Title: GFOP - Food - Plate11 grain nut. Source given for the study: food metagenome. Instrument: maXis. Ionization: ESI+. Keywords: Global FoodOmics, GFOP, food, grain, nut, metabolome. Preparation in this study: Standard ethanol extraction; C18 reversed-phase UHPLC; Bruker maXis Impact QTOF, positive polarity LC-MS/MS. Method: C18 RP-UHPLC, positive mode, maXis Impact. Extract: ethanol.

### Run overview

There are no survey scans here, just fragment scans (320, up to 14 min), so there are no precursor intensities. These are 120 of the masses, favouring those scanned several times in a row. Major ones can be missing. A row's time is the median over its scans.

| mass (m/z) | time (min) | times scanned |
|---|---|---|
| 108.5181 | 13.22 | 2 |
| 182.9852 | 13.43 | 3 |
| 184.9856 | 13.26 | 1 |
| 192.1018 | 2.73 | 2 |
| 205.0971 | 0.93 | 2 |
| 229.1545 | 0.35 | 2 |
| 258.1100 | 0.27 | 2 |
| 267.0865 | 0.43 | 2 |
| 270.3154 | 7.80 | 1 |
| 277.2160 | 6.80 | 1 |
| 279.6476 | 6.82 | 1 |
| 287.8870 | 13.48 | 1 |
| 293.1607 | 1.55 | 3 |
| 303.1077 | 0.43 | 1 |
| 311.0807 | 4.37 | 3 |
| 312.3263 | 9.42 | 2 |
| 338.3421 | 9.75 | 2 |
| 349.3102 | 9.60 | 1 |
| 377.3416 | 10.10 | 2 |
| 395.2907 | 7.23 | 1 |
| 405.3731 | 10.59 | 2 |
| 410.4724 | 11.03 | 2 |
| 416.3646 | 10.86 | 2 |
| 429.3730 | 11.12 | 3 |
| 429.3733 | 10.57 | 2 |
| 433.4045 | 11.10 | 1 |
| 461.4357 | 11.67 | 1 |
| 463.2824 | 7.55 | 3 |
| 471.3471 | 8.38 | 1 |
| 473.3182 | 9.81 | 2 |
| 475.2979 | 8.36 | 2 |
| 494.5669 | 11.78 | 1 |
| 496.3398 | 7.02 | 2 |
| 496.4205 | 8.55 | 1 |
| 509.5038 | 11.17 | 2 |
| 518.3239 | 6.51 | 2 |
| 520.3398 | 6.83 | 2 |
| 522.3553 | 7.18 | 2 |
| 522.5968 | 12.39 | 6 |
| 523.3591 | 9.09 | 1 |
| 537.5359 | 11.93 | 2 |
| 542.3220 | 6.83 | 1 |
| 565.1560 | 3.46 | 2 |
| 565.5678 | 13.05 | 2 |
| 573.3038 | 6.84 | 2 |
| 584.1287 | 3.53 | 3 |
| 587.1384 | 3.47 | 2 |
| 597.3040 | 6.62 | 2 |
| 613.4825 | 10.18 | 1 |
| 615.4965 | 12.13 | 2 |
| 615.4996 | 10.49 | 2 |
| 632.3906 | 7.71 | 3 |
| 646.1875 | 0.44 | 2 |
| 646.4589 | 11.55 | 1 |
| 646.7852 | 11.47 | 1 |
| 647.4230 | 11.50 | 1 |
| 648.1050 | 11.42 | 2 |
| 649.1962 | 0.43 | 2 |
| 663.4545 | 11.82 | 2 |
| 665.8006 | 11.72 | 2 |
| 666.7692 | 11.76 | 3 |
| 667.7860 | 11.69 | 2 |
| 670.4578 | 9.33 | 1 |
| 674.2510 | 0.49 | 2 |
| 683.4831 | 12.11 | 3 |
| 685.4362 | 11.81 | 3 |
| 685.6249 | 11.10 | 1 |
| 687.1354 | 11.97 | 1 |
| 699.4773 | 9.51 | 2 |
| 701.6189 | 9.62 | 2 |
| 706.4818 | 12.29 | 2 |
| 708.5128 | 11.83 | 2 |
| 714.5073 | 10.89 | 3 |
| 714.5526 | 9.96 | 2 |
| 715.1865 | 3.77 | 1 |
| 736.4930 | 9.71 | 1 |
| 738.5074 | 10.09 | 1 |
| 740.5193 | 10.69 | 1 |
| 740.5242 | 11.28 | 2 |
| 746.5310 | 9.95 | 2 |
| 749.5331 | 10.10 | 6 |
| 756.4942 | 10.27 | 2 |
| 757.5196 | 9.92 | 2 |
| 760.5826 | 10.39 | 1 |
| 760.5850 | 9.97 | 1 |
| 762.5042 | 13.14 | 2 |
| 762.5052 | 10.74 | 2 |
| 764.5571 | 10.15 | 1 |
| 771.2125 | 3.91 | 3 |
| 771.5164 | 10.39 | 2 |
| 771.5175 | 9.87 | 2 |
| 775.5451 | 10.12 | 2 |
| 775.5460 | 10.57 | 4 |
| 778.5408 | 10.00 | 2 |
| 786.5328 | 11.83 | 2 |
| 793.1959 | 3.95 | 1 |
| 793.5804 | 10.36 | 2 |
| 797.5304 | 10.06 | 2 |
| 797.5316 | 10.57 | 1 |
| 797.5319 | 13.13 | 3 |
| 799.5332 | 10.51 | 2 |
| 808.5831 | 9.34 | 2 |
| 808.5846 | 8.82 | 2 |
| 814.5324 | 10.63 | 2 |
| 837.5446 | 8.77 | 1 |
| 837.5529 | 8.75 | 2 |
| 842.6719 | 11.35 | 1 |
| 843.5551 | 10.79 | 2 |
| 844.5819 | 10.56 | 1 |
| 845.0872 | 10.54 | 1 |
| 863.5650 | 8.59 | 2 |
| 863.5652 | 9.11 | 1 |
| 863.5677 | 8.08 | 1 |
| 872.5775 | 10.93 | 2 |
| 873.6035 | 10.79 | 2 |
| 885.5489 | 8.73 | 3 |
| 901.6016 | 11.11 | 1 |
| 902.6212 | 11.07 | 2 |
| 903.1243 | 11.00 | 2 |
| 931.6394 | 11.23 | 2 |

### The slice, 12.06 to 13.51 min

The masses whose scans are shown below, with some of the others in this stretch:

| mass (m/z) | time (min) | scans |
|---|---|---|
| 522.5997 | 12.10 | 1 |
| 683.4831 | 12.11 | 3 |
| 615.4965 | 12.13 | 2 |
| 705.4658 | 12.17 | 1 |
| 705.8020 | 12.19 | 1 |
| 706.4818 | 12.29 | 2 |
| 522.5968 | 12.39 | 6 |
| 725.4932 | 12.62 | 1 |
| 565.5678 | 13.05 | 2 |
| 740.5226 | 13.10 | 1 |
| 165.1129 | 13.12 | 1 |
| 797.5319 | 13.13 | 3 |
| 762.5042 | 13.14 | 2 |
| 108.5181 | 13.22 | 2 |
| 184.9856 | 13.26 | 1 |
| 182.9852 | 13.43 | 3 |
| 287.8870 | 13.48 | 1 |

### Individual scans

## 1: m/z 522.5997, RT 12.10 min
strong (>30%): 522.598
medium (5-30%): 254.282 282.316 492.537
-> [M]+ of C36H76N; a weak lead is didecyl(dioctyl)azanium, CCCCCCCCCC[N+](CCCCCCCC)(CCCCCCCC)CCCCCCCCCC or something close to it. (p = 0.52) Likely class: Organonitrogen compounds.

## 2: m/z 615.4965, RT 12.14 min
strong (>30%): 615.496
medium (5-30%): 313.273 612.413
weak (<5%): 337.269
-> Ion formula probably C37H68NaO5+.

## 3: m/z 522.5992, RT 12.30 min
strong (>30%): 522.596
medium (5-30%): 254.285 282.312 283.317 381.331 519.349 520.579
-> Composition C36H76N+; not identified further. A better scan would help confirm this.

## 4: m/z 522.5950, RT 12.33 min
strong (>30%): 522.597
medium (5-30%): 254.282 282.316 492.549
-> Peaks explained: 492.549 C34H70N+, 282.316 C19H40N+. C36H76N+; most likely C36H76N as [M]+. No structure assigned. (p = 0.81). Likely class: Organonitrogen compounds.
Ranked candidates for C36H76N [M]+:
diethyl(dihexadecyl)azanium, CCCCCCCCCCCCCCCC[N+](CC)(CC)CCCCCCCCCCCCCCCC: 12%
didecyl(dioctyl)azanium, CCCCCCCCCC[N+](CCCCCCCC)(CCCCCCCC)CCCCCCCCCC: 7%
CCCCCCCCCCCCCCCCC[N+](C)(CC)CCCCCCCCCCCCCCCC (in silico): 5%
tetra(nonyl)azanium, CCCCCCCCC[N+](CCCCCCCCC)(CCCCCCCCC)CCCCCCCCC: 3%
not listed: 73%

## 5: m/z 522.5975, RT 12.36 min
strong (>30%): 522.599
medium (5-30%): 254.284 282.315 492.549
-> Fragment formulas: 492.549 C34H70N+, 282.315 C19H40N+, 254.284 C17H36N+. [M]+ of C36H76N; a weak lead is didecyl(dioctyl)azanium, CCCCCCCCCC[N+](CCCCCCCC)(CCCCCCCC)CCCCCCCCCC or something close to it. (p = 0.52) Likely class: Organonitrogen compounds.

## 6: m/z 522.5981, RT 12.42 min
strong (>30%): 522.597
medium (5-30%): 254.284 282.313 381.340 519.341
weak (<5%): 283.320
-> Composition C36H76N+; not identified further. A better scan would help confirm this.

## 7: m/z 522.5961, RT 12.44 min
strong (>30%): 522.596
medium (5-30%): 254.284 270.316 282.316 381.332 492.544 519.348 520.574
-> Fragment formulas: 282.316 C19H40N+, 270.316 C18H40N+, 254.284 C17H36N+. [M]+ of C36H76N; a weak lead is didecyl(dioctyl)azanium, CCCCCCCCCC[N+](CCCCCCCC)(CCCCCCCC)CCCCCCCCCC or something close to it. (p = 0.51) Likely class: Organonitrogen compounds.

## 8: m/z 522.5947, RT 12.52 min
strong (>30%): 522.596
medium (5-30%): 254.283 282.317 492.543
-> Composition C36H76N+; not identified further. A better scan would help confirm this.

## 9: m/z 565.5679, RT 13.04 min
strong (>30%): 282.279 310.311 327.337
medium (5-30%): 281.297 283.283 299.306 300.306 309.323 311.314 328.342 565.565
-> Fragments: 310.311 C20H40NO+, 282.279 C18H36NO+. [M+H]+ of C36H72N2O2; probably N-[2-(hexadecanoylamino)ethyl]octadecanamide, CCCCCCCCCCCCCCCCCC(=O)NCCNC(=O)CCCCCCCCCCCCCCC or a near isomer. (p = 0.73) Likely class: Fatty Acyls.

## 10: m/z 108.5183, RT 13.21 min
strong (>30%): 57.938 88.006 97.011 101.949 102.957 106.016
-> Likely inorganic or metal-containing ion. A better scan would help confirm this. (p = 0.77)

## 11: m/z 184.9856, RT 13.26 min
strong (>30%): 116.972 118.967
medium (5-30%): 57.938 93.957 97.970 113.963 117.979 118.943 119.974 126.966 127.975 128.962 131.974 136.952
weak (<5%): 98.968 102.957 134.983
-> Likely inorganic or metal-containing ion. (p = 0.80)

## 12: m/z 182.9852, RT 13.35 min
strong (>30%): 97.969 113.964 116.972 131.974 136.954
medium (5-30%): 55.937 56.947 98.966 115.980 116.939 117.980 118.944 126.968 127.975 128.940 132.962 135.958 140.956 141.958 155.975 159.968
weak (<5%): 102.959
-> Likely inorganic or metal-containing ion. (p = 0.80)

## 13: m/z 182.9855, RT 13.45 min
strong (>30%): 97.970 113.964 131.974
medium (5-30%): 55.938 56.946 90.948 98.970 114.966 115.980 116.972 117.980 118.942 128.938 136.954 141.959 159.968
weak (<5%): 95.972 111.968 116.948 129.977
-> Likely inorganic or metal-containing ion. (p = 0.80)

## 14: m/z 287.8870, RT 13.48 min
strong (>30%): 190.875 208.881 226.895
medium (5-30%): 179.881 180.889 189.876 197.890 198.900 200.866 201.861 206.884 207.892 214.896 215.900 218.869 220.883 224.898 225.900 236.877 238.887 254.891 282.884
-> Likely inorganic or metal-containing ion. (p = 0.80)

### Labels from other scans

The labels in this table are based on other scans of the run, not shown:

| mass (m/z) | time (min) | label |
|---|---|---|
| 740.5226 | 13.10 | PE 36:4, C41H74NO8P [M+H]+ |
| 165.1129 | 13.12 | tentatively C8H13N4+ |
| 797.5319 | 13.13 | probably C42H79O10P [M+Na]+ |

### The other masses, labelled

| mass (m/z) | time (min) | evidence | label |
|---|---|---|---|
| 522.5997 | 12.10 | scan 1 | tentatively didecyl(dioctyl)azanium or an isomer, C36H76N [M]+, usually a lab contaminant |
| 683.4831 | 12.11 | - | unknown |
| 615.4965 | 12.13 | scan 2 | tentatively C37H68NaO5+ |
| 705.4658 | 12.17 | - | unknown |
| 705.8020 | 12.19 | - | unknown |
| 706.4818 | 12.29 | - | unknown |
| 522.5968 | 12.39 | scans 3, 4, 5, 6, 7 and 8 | tentatively didecyl(dioctyl)azanium or an isomer, C36H76N [M]+, usually a lab contaminant |
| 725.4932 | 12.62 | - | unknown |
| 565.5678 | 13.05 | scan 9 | likely N-[2-(hexadecanoylamino)ethyl]octadecanamide or an isomer, C36H72N2O2 [M+H]+, usually a lab contaminant |
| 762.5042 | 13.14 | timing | probably [M+Na]+ of the molecule that gives 740.5226 (PE 36:4) |
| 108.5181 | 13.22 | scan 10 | probably an inorganic or metal-containing ion |
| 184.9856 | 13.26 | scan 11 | probably an inorganic or metal-containing ion |
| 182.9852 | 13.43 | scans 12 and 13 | probably an inorganic or metal-containing ion |
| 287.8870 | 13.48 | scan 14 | probably an inorganic or metal-containing ion |

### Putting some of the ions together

- At 13.10 min, 2 masses probably come from one molecule, PE 36:4 (C41H74NO8P): 740.5226 [M+H]+ and 762.5042 [M+Na]+.